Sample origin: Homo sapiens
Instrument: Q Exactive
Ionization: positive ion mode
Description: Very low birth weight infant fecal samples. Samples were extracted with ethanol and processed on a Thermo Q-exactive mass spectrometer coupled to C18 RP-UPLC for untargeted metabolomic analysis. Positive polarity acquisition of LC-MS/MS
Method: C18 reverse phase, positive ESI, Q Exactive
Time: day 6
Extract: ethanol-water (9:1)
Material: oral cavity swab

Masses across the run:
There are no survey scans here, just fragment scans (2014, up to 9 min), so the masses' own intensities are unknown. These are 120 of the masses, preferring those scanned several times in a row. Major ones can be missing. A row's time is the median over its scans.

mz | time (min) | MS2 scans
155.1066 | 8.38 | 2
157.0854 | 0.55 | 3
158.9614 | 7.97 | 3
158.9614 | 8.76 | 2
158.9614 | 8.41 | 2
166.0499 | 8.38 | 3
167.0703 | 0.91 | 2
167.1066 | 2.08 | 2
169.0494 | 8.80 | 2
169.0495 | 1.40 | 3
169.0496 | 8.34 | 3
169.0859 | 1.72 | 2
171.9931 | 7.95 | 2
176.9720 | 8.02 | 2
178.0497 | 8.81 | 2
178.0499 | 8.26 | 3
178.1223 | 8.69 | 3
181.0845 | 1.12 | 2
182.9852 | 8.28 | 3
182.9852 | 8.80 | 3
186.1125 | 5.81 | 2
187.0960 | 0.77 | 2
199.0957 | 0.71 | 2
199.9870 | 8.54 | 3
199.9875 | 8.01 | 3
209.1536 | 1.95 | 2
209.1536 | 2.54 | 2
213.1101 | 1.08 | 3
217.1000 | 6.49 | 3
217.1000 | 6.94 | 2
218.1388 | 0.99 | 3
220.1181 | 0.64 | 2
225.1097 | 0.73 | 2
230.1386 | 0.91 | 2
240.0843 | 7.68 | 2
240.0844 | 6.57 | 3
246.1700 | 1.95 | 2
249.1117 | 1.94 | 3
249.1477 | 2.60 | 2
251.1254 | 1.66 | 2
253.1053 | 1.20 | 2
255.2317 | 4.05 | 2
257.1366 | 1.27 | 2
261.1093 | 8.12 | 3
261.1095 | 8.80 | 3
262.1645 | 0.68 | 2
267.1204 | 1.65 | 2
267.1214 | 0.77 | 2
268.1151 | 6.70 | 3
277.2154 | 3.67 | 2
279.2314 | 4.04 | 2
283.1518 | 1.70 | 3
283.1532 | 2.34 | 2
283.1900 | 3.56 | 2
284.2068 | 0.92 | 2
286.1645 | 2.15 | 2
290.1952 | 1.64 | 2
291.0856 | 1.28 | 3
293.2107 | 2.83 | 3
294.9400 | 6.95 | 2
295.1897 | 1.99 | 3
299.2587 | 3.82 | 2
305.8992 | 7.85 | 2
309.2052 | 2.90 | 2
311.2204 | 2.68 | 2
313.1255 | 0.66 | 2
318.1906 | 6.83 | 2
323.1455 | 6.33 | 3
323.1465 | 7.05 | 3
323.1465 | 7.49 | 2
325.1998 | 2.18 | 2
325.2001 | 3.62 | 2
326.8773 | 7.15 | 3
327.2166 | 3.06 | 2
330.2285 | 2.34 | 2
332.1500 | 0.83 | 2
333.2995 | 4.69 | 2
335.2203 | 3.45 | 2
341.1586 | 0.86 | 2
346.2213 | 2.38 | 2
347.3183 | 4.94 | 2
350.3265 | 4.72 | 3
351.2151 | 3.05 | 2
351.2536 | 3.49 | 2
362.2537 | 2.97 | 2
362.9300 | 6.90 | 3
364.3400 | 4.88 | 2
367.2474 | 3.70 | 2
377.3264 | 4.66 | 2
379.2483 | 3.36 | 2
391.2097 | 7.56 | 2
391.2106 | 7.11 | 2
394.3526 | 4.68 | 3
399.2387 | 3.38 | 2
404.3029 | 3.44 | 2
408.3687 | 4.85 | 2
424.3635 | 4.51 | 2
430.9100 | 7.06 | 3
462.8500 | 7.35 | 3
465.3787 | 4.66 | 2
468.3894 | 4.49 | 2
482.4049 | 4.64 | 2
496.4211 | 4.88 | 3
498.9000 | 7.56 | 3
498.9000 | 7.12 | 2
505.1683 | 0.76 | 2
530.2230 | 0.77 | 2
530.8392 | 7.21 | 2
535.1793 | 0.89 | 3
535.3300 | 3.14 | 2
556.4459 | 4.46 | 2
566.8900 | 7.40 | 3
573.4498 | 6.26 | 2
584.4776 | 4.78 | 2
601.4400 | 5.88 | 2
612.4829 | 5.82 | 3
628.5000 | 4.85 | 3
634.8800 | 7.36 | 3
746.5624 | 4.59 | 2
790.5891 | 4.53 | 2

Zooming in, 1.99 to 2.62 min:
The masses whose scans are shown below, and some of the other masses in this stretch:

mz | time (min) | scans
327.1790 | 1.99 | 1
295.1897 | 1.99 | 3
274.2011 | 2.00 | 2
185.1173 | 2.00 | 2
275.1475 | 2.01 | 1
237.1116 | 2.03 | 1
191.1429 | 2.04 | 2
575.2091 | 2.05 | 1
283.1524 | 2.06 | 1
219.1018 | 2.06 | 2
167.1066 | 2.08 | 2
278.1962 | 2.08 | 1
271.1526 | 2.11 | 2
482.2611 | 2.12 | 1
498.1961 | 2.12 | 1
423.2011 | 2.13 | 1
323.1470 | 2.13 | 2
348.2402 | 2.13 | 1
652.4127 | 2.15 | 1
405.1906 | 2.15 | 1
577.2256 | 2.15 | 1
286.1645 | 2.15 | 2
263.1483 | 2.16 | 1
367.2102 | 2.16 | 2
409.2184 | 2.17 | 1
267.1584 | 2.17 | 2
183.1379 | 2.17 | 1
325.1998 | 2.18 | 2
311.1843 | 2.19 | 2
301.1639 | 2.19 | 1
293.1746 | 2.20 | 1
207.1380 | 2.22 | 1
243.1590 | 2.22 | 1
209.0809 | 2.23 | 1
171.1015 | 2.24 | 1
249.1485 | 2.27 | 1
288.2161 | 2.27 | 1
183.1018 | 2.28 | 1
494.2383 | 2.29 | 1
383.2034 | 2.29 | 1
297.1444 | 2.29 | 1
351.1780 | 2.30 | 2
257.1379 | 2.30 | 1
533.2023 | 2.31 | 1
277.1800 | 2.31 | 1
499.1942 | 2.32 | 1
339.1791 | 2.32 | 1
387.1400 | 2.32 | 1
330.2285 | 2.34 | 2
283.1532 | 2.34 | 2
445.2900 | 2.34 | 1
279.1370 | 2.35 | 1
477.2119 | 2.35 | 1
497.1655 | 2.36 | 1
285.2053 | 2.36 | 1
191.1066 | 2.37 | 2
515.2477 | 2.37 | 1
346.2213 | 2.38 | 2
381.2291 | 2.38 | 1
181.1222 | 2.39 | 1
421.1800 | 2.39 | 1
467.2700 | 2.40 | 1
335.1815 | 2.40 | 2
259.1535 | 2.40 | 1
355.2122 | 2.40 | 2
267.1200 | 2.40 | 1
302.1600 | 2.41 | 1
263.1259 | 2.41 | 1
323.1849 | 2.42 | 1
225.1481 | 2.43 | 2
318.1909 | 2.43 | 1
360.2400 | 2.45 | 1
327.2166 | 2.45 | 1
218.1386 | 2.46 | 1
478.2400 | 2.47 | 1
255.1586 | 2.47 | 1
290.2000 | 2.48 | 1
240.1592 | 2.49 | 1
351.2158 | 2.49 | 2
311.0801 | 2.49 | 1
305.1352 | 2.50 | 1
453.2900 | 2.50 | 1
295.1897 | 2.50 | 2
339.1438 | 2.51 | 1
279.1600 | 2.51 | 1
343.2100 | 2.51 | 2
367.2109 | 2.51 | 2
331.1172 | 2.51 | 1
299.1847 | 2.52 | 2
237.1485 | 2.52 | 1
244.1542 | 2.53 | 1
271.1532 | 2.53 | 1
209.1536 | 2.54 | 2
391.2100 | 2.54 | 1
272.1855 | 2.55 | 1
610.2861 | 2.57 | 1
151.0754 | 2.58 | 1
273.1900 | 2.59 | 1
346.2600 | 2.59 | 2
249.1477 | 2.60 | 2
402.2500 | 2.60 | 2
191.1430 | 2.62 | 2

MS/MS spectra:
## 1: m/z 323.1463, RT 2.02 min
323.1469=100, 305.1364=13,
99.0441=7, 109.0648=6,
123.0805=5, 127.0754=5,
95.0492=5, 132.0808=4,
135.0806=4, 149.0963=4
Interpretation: Likely formula C15H24O6 ([M+Na]+, ion C15H24NaO6+).
Peak formulas, by exact mass:
323.1469: C15H24NaO6+ precursor
305.1364: C15H22NaO5+
127.0754: C7H11O2+
109.0648: C7H9O+
99.0441: C5H7O2+
95.0492: C6H7O+

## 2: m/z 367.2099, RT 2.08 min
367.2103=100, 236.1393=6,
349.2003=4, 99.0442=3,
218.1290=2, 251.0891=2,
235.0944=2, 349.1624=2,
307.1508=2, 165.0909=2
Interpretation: Likely formula C20H30O6 ([M+H]+, ion C20H31O6+). This scan alone may not settle the call.
Peak formulas, by exact mass:
367.2103: C20H31O6+ precursor
349.2003: C20H29O5+
236.1393: C14H20O3+•
218.1290: C14H18O2+•
165.0909: C10H13O2+
99.0442: C5H7O2+

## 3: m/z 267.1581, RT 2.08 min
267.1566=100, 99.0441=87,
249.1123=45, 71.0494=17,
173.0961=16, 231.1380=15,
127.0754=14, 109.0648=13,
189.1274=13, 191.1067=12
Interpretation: Losses from the precursor: 2 H2O to 231.1380. No formula scored well. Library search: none.

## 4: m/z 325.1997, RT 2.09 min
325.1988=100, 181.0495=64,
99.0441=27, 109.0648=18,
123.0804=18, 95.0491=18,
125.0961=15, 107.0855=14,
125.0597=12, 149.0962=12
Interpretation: Likely formula C18H28O5 ([M+H]+, ion C18H29O5+). This scan alone may not settle the call.
Peak formulas, by exact mass:
325.1988: C18H29O5+ precursor
181.0495: C9H9O4+
125.0597: C7H9O2+
109.0648: C7H9O+
107.0855: C8H11+
99.0441: C5H7O2+
95.0491: C6H7O+

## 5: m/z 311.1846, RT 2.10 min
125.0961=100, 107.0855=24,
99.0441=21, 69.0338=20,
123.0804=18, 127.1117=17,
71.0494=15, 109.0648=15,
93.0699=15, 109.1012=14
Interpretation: Composition C17H27O5+; not identified further. This ion alone may not settle the call.
Peak formulas, by exact mass:
127.1117: C8H15O+
109.1012: C8H13+
109.0648: C7H9O+
107.0855: C8H11+
99.0441: C5H7O2+
93.0699: C7H9+
71.0494: C4H7O+
69.0338: C4H5O+

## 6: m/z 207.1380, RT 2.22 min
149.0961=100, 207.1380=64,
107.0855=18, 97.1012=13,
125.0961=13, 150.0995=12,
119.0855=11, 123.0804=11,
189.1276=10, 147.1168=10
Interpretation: Composition C13H19O2+; not identified further.
Peak formulas, by exact mass:
207.1380: C13H19O2+ precursor
189.1276: C13H17O+
147.1168: C11H15+
119.0855: C9H11+
107.0855: C8H11+
97.1012: C7H13+

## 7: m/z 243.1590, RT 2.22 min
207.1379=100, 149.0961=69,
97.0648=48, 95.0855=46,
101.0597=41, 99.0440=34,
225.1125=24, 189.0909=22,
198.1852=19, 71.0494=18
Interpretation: Likely formula C13H22O4 ([M+H]+, ion C13H23O4+).
Peak formulas, by exact mass:
207.1379: C13H19O2+
101.0597: C5H9O2+
99.0440: C5H7O2+
97.0648: C6H9O+
95.0855: C7H11+
71.0494: C4H7O+

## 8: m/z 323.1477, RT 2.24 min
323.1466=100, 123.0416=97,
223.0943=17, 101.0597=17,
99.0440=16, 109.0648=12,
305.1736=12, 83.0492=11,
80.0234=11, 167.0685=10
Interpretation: Likely formula C15H24O6 ([M+Na]+, ion C15H24NaO6+).
Peak formulas, by exact mass:
323.1466: C15H24NaO6+ precursor
223.0943: C10H16NaO4+
167.0685: C7H12NaO3+
123.0416: C5H8NaO2+
109.0648: C7H9O+
101.0597: C5H9O2+
99.0440: C5H7O2+
83.0492: C5H7O+

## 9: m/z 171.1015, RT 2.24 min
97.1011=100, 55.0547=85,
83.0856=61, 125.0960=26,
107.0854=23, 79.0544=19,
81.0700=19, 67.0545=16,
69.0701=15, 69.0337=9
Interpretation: Composition C9H15O3+; not identified further. Likely class: Lactones.
Peak formulas, by exact mass:
107.0854: C8H11+
97.1011: C7H13+
83.0856: C6H11+
81.0700: C6H9+
79.0544: C6H7+
69.0701: C5H9+
69.0337: C4H5O+
67.0545: C5H7+
55.0547: C4H7+

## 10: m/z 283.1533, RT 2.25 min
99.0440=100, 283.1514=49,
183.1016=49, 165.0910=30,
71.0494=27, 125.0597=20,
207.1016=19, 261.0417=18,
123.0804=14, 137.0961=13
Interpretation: Composition C15H23O5+; not identified further.
Peak formulas, by exact mass:
283.1514: C15H23O5+ precursor
207.1016: C12H15O3+
183.1016: C10H15O3+
165.0910: C10H13O2+
137.0961: C9H13O+
125.0597: C7H9O2+
99.0440: C5H7O2+
71.0494: C4H7O+
Candidates for C15H22O5 [M+H]+, with the chance of each:
2,5,8,11,14-Pentadecanepentone, CC(=O)CCC(=O)CCC(=O)CCC(=O)CCC(C)=O (0.13)
4,4-bis(2-oxopropyl)nonane-2,5,8-trione, CC(=O)CCC(=O)C(CC(C)=O)(CC(C)=O)CC(C)=O (0.07)
other (0.80)

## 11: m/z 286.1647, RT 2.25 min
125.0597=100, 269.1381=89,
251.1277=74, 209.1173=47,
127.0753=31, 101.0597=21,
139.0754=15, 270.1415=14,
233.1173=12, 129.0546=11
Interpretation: Likely formula C14H20O5 ([M+NH4]+, ion C14H24NO5+).
Peak formulas, by exact mass:
269.1381: C14H21O5+
251.1277: C14H19O4+
233.1173: C14H17O3+
209.1173: C12H17O3+
139.0754: C8H11O2+
129.0546: C6H9O3+
127.0753: C7H11O2+
125.0597: C7H9O2+
101.0597: C5H9O2+
Candidates for C14H20O5 [M+NH4]+, with the chance of each:
CC1(C2CCC(C3(C)CCC(=O)O3)O2)CCC(=O)O1 (0.47)
other (0.53)

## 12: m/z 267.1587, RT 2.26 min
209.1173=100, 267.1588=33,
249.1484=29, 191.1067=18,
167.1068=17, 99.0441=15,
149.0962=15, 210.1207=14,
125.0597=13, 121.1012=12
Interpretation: Composition C15H23O4+; not identified further.
Peak formulas, by exact mass:
267.1588: C15H23O4+ precursor
249.1484: C15H21O3+
209.1173: C12H17O3+
191.1067: C12H15O2+
167.1068: C10H15O2+
125.0597: C7H9O2+
99.0441: C5H7O2+

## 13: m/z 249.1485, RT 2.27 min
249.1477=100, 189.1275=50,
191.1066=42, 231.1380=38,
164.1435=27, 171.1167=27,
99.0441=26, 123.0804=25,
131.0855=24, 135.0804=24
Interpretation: Composition C15H21O3+; not identified further.
Peak formulas, by exact mass:
249.1477: C15H21O3+ precursor
231.1380: C15H19O2+
191.1066: C12H15O2+
189.1275: C13H17O+
171.1167: C13H15+
131.0855: C10H11+
99.0441: C5H7O2+

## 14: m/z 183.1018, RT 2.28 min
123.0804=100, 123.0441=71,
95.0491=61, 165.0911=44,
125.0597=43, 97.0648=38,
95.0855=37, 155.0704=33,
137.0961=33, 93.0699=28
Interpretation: Composition C10H15O3+; not identified further.
Peak formulas, by exact mass:
165.0911: C10H13O2+
155.0704: C8H11O3+
137.0961: C9H13O+
125.0597: C7H9O2+
123.0441: C7H7O2+
97.0648: C6H9O+
95.0855: C7H11+
95.0491: C6H7O+
93.0699: C7H9+

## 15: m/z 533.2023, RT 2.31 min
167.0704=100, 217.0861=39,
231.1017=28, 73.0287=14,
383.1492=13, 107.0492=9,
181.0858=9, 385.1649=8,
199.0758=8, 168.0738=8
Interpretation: Composition C27H33O11+; not identified further.
Peak formulas, by exact mass:
385.1649: C22H25O6+
383.1492: C22H23O6+
231.1017: C14H15O3+
217.0861: C13H13O3+
199.0758: C13H11O2+
181.0858: C10H13O3+
167.0704: C9H11O3+
107.0492: C7H7O+
73.0287: C3H5O2+

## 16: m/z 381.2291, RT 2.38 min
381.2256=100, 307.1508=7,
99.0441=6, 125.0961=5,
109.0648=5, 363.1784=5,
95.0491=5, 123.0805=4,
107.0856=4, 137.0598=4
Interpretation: Tentative composition C21H33O6+.
Peak formulas, by exact mass:
381.2256: C21H33O6+ precursor
137.0598: C8H9O2+
109.0648: C7H9O+
107.0856: C8H11+
99.0441: C5H7O2+
95.0491: C6H7O+

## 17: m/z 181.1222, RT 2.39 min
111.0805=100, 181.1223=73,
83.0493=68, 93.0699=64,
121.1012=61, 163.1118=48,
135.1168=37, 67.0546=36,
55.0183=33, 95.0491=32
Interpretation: Composition C11H17O2+; not identified further.
Peak formulas, by exact mass:
181.1223: C11H17O2+ precursor
163.1118: C11H15O+
135.1168: C10H15+
111.0805: C7H11O+
95.0491: C6H7O+
93.0699: C7H9+
83.0493: C5H7O+
67.0546: C5H7+
55.0183: C3H3O+

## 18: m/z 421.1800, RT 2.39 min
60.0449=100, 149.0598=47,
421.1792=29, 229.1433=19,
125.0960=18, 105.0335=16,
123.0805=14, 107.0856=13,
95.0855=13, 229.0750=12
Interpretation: By mass alone: 107.0856 C8H11+, 95.0855 C7H11+, 60.0449 C2H6NO+. Formula candidates: C17H29N2O10+, score 0.23. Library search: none.

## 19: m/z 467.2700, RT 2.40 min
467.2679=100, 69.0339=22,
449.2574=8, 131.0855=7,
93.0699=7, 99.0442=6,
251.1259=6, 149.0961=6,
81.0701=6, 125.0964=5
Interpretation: By mass alone: 131.0855 C10H11+, 93.0699 C7H9+, 81.0701 C6H9+. Formula candidates: C19H39N4O9+, score 0.34. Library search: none.

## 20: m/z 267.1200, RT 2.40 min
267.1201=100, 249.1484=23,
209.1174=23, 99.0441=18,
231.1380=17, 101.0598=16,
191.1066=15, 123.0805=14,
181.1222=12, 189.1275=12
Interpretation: Likely formula C12H20O5 ([M+Na]+, ion C12H20NaO5+).
Peak formulas, by exact mass:
267.1201: C12H20NaO5+ precursor
209.1174: C12H17O3+
191.1066: C12H15O2+
181.1222: C11H17O2+
101.0598: C5H9O2+
99.0441: C5H7O2+

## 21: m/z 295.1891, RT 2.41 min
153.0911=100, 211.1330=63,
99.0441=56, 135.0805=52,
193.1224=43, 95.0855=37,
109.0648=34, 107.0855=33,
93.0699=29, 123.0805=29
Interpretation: Likely formula C17H26O4 ([M+H]+, ion C17H27O4+).
Peak formulas, by exact mass:
211.1330: C12H19O3+
193.1224: C12H17O2+
153.0911: C9H13O2+
109.0648: C7H9O+
107.0855: C8H11+
99.0441: C5H7O2+
95.0855: C7H11+
93.0699: C7H9+

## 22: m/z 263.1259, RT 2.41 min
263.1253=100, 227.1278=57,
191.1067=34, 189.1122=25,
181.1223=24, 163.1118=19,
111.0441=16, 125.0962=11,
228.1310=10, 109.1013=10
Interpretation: Composition C13H20NaO4+; not identified further. This ion alone may not settle the call.
Peak formulas, by exact mass:
263.1253: C13H20NaO4+ precursor
227.1278: C12H19O4+
191.1067: C12H15O2+
189.1122: C9H17O4+
181.1223: C11H17O2+
163.1118: C11H15O+
111.0441: C6H7O2+
109.1013: C8H13+

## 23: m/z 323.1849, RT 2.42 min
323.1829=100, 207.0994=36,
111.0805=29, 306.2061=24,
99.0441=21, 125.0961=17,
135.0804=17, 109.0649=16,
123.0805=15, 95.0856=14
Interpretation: Composition C18H27O5+; not identified further. This scan alone may not settle the call.
Peak formulas, by exact mass:
323.1829: C18H27O5+ precursor
111.0805: C7H11O+
109.0649: C7H9O+
99.0441: C5H7O2+
95.0856: C7H11+

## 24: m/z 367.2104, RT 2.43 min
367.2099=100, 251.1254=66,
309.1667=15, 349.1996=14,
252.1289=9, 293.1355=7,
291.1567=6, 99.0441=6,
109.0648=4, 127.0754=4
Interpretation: Likely formula C18H32O6 ([M+Na]+, ion C18H32NaO6+). This ion alone may not settle the call.
Peak formulas, by exact mass:
367.2099: C18H32NaO6+ precursor
349.1996: C18H30NaO5+
309.1667: C15H26NaO5+
293.1355: C14H22NaO5+
291.1567: C15H24NaO4+
251.1254: C12H20NaO4+
127.0754: C7H11O2+
109.0648: C7H9O+
99.0441: C5H7O2+

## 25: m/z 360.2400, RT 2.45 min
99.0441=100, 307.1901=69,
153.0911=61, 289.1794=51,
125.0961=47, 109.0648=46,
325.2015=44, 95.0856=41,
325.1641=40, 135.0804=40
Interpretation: Likely formula C18H30O6 ([M+NH4]+, ion C18H34NO6+).
Peak formulas, by exact mass:
325.2015: C18H29O5+
307.1901: C18H27O4+
289.1794: C18H25O3+
153.0911: C9H13O2+
109.0648: C7H9O+
99.0441: C5H7O2+
95.0856: C7H11+

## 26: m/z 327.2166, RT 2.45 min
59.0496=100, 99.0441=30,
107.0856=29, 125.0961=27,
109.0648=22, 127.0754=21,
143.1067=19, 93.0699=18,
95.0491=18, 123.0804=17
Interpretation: Appears at about the same time as scan 24, and the two masses fit one molecule, C18H32O6, as [M+Na]+ there and [M+H-H2O]+ here. That would make the ion C18H31O5+.
Peak formulas, by exact mass:
143.1067: C8H15O2+
127.0754: C7H11O2+
109.0648: C7H9O+
107.0856: C8H11+
99.0441: C5H7O2+
95.0491: C6H7O+
93.0699: C7H9+
59.0496: C3H7O+

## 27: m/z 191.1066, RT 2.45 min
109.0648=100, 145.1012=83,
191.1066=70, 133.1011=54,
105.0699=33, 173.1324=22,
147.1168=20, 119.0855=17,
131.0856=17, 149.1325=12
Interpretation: Composition C12H15O2+; not identified further.
Peak formulas, by exact mass:
191.1066: C12H15O2+ precursor
147.1168: C11H15+
145.1012: C11H13+
131.0856: C10H11+
119.0855: C9H11+
109.0648: C7H9O+
105.0699: C8H9+

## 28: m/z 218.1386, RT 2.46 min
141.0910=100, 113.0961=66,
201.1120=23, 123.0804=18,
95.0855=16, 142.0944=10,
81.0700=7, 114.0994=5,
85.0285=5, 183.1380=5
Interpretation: Likely formula C10H16O4 ([M+NH4]+, ion C10H20NO4+).
Peak formulas, by exact mass:
201.1120: C10H17O4+
141.0910: C8H13O2+
113.0961: C7H13O+
95.0855: C7H11+
85.0285: C4H5O2+
81.0700: C6H9+

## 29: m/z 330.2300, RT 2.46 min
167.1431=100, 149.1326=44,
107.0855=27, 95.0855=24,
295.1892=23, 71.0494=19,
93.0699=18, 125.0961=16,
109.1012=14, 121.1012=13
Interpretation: Likely formula C17H28O5 ([M+NH4]+, ion C17H32NO5+).
Peak formulas, by exact mass:
295.1892: C17H27O4+
167.1431: C11H19O+
149.1326: C11H17+
109.1012: C8H13+
107.0855: C8H11+
95.0855: C7H11+
93.0699: C7H9+
71.0494: C4H7O+

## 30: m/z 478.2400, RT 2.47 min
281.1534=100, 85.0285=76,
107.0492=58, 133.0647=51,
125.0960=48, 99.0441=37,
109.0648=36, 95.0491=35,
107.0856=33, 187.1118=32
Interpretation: [M+NH4]+ of C25H32O8; a weak lead is Aceroside I, OCC1OC(Oc2ccc3cc2Oc2ccc(cc2)CCC(O)CCCC3)C(O)C(O)C1O or something close to it.
Peak formulas, by exact mass:
281.1534: C19H21O2+
187.1118: C13H15O+
133.0647: C9H9O+
109.0648: C7H9O+
107.0856: C8H11+
107.0492: C7H7O+
99.0441: C5H7O2+
95.0491: C6H7O+
85.0285: C4H5O2+
Candidates for C25H32O8 [M+NH4]+, with the chance of each:
Aceroside I, OCC1OC(Oc2ccc3cc2Oc2ccc(cc2)CCC(O)CCCC3)C(O)C(O)C1O (0.19)
Aceroside B1, OCC1OC(Oc2ccc3cc2Oc2ccc(cc2)CCCCC(O)CC3)C(O)C(O)C1O (0.10)
OCC1OC(Oc2cc3ccc2Oc2ccc(cc2)CCC(O)CCCC3)C(O)C(O)C1O (0.03)
other (0.68)

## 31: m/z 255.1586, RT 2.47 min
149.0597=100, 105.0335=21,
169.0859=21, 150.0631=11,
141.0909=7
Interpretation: Likely formula C14H22O4 ([M+H]+, ion C14H23O4+). Much of the strong signal is not assigned to this ion.

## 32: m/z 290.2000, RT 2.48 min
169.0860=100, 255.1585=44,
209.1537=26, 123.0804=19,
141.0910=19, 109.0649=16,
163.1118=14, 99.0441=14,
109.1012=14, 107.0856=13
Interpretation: By mass alone: 109.1012 C8H13+. No formula scored well. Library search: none.

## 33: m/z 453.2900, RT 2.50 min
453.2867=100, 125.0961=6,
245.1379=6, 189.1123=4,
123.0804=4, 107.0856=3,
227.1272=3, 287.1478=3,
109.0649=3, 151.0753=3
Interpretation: By mass alone: 107.0856 C8H11+. No formula scored well. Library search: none.

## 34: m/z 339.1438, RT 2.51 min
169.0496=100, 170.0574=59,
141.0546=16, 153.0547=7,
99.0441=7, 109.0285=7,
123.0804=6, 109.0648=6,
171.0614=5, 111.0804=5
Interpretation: Likely formula C17H22O7 ([M+H]+, ion C17H23O7+).
Peak formulas, by exact mass:
170.0574: C8H10O4+•
169.0496: C8H9O4+
153.0547: C8H9O3+
141.0546: C7H9O3+
111.0804: C7H11O+
109.0648: C7H9O+
109.0285: C6H5O2+
99.0441: C5H7O2+

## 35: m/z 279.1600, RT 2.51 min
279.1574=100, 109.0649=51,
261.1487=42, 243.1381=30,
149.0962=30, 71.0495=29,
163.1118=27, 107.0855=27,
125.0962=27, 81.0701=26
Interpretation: Likely formula C16H22O4 ([M+H]+, ion C16H23O4+).
Peak formulas, by exact mass:
279.1574: C16H23O4+ precursor
261.1487: C16H21O3+
243.1381: C16H19O2+
163.1118: C11H15O+
109.0649: C7H9O+
107.0855: C8H11+
81.0701: C6H9+
71.0495: C4H7O+

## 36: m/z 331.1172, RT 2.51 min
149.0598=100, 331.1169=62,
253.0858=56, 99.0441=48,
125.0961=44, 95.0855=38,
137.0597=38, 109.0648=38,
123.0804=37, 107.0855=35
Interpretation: Tentative composition C18H19O6+.
Peak formulas, by exact mass:
331.1169: C18H19O6+ precursor
253.0858: C16H13O3+
149.0598: C9H9O2+
137.0597: C8H9O2+
109.0648: C7H9O+
107.0855: C8H11+
99.0441: C5H7O2+
95.0855: C7H11+

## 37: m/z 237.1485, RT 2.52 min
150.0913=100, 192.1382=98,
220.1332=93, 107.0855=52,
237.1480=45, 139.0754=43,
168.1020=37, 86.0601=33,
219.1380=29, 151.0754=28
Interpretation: Likely formula C14H20O3 ([M+H]+, ion C14H21O3+). Much of the strong signal is not assigned to this ion.

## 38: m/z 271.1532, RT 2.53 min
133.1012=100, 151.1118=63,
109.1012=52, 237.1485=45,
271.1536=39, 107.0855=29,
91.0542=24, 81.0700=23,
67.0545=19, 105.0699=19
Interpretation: Composition C14H23O5+; not identified further.
Peak formulas, by exact mass:
271.1536: C14H23O5+ precursor
151.1118: C10H15O+
109.1012: C8H13+
107.0855: C8H11+
105.0699: C8H9+
91.0542: C7H7+
81.0700: C6H9+
67.0545: C5H7+

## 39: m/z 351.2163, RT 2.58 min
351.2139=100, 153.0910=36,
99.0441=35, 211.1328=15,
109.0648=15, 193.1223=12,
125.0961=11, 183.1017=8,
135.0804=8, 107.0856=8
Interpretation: Composition C20H31O5+; not identified further.
Peak formulas, by exact mass:
351.2139: C20H31O5+ precursor
211.1328: C12H19O3+
193.1223: C12H17O2+
183.1017: C10H15O3+
153.0910: C9H13O2+
109.0648: C7H9O+
107.0856: C8H11+
99.0441: C5H7O2+

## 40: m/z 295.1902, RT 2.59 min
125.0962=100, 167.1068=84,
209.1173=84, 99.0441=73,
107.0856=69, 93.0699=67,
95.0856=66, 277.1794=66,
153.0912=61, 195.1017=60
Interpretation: Composition C17H27O4+; not identified further.
Peak formulas, by exact mass:
277.1794: C17H25O3+
209.1173: C12H17O3+
195.1017: C11H15O3+
167.1068: C10H15O2+
153.0912: C9H13O2+
107.0856: C8H11+
99.0441: C5H7O2+
95.0856: C7H11+
93.0699: C7H9+

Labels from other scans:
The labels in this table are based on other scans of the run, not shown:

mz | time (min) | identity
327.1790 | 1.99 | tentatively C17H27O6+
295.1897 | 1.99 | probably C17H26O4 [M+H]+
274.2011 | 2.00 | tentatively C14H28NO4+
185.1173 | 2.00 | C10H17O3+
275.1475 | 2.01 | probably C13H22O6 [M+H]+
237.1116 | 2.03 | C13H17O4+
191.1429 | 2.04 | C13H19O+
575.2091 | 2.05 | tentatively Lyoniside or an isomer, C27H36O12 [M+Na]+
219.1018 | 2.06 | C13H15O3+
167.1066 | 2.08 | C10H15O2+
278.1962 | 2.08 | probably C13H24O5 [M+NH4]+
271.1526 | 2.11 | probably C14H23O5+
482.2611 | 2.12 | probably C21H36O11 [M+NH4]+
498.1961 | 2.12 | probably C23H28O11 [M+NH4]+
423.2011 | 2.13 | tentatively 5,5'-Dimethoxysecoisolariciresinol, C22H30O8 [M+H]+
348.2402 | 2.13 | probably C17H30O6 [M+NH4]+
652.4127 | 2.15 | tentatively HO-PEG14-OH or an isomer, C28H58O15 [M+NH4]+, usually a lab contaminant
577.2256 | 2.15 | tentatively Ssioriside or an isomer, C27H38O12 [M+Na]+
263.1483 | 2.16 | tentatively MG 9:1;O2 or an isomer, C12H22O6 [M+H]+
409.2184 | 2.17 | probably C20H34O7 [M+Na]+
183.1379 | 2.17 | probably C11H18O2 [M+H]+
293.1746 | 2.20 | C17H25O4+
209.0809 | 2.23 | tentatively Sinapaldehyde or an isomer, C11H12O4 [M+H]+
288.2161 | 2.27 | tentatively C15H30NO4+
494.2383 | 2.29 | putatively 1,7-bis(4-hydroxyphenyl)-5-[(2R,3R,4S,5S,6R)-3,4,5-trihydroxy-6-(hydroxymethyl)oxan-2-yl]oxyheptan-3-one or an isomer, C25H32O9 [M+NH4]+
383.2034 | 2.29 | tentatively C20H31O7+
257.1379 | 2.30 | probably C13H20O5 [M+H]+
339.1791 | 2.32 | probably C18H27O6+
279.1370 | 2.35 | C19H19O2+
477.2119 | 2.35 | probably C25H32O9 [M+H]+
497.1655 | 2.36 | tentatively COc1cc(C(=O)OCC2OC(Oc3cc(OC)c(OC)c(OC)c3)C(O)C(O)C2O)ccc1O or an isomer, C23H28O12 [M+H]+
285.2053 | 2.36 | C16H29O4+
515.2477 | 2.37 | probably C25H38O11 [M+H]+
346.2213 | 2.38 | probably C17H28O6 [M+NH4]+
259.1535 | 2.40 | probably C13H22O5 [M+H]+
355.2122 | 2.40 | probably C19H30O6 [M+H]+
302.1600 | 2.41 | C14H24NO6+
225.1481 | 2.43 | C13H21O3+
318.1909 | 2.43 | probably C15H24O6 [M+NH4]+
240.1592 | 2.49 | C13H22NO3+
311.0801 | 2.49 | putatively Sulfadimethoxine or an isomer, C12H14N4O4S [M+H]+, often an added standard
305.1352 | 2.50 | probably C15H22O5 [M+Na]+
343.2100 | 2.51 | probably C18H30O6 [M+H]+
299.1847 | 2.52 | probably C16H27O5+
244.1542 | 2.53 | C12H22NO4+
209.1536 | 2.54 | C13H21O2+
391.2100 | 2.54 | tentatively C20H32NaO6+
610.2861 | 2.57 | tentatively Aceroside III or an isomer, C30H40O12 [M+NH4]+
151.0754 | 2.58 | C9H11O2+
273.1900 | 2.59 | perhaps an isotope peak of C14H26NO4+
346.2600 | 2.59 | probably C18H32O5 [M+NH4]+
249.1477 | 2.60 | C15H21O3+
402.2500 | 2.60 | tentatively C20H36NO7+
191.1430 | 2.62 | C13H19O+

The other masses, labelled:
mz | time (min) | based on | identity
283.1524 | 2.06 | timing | probably [M+Na]+ of the molecule that gives 278.1962 (C13H24O5)
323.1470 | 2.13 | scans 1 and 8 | probably C15H24O6 [M+Na]+
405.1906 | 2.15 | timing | probably [M+H-H2O]+ of the molecule that gives 423.2011 (tentatively 5,5'-Dimethoxysecoisolariciresinol)
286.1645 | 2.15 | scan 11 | probably C14H20O5 [M+NH4]+
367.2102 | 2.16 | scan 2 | probably C20H30O6 [M+H]+
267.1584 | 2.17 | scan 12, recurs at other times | C15H23O4+ (perhaps background, or a peak's tail)
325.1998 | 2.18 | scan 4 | probably C18H28O5 [M+H]+
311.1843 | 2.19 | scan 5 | probably C17H27O5+
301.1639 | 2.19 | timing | probably [M+H]+ of the molecule that gives 323.1470 (C15H24O6)
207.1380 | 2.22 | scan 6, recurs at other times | C13H19O2+ (perhaps background, or a peak's tail)
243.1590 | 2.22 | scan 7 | probably C13H22O4 [M+H]+
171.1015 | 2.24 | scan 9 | C9H15O3+
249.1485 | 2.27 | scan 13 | C15H21O3+
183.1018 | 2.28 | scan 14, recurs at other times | C10H15O3+ (perhaps background, or a peak's tail)
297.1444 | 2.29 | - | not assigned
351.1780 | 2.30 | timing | probably [M+Na]+ of the molecule that gives 346.2213 (C17H28O6)
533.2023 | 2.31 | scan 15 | C27H33O11+
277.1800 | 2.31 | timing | probably [M+H-2H2O]+ of the molecule that gives 330.2285 (C17H28O5)
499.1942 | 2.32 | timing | probably [M+Na]+ of the molecule that gives 494.2383 (C25H32O9)
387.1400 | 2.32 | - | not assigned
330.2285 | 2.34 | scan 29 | probably C17H28O5 [M+NH4]+
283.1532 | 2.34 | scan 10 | C15H23O5+
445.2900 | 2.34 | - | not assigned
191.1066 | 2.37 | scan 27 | C12H15O2+
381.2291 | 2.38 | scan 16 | tentatively C21H33O6+
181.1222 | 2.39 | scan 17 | C11H17O2+
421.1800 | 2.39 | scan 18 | not assigned
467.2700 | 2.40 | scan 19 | not assigned
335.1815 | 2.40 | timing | probably [M+Na]+ of the molecule that gives 330.2285 (C17H28O5)
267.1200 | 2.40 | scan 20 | probably C12H20O5 [M+Na]+
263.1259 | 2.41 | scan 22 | probably C13H20NaO4+
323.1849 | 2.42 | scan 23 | probably C18H27O5+
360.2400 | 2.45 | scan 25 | probably C18H30O6 [M+NH4]+
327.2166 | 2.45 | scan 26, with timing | probably [M+H-H2O]+ of the molecule that gives 367.2109 (C18H32O6)
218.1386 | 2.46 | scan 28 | probably C10H16O4 [M+NH4]+
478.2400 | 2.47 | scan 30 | tentatively Aceroside I or an isomer, C25H32O8 [M+NH4]+
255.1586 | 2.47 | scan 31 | probably C14H22O4 [M+H]+ (the spectrum may be mixed)
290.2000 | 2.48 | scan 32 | not assigned
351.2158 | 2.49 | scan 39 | C20H31O5+
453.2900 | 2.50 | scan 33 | not assigned
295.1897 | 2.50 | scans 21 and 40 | probably C17H26O4 [M+H]+
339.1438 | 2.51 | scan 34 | probably C17H22O7 [M+H]+
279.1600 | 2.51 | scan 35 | probably C16H22O4 [M+H]+
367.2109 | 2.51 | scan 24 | probably C18H32O6 [M+Na]+
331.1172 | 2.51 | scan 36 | tentatively C18H19O6+
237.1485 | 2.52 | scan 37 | probably C14H20O3 [M+H]+ (the spectrum may be mixed)
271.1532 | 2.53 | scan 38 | C14H23O5+
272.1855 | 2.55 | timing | probably [M+NH4]+ of the molecule that gives 255.1586 (C14H22O4)

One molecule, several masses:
- At 2.08 min, 2 masses probably come from one molecule, C13H24O5: 278.1962 [M+NH4]+ and 283.1524 [M+Na]+.
- At 2.13 min, 2 masses probably come from one molecule, tentatively 5,5'-Dimethoxysecoisolariciresinol (C22H30O8): 423.2011 [M+H]+ and 405.1906 [M+H-H2O]+.
- At 2.13 min, 2 masses probably come from one molecule, C15H24O6: 323.1470 [M+Na]+ and 301.1639 [M+H]+.
- At 2.29 min, 2 masses probably come from one molecule, putatively 1,7-bis(4-hydroxyphenyl)-5-[(2R,3R,4S,5S,6R)-3,4,5-trihydroxy-6-(hydroxymethyl)oxan-2-yl]oxyheptan-3-one or an isomer (C25H32O9): 494.2383 [M+NH4]+ and 499.1942 [M+Na]+.
- At 2.34 min, 3 masses probably come from one molecule, C17H28O5: 330.2285 [M+NH4]+, 335.1815 [M+Na]+ and 277.1800 [M+H-2H2O]+.
- At 2.38 min, 2 masses probably come from one molecule, C17H28O6: 346.2213 [M+NH4]+ and 351.1780 [M+Na]+.
- At 2.47 min, 2 masses probably come from one molecule, C14H22O4: 255.1586 [M+H]+ and 272.1855 [M+NH4]+.
- At 2.51 min, 2 masses probably come from one molecule, C18H32O6: 367.2109 [M+Na]+ and 327.2166 [M+H-H2O]+.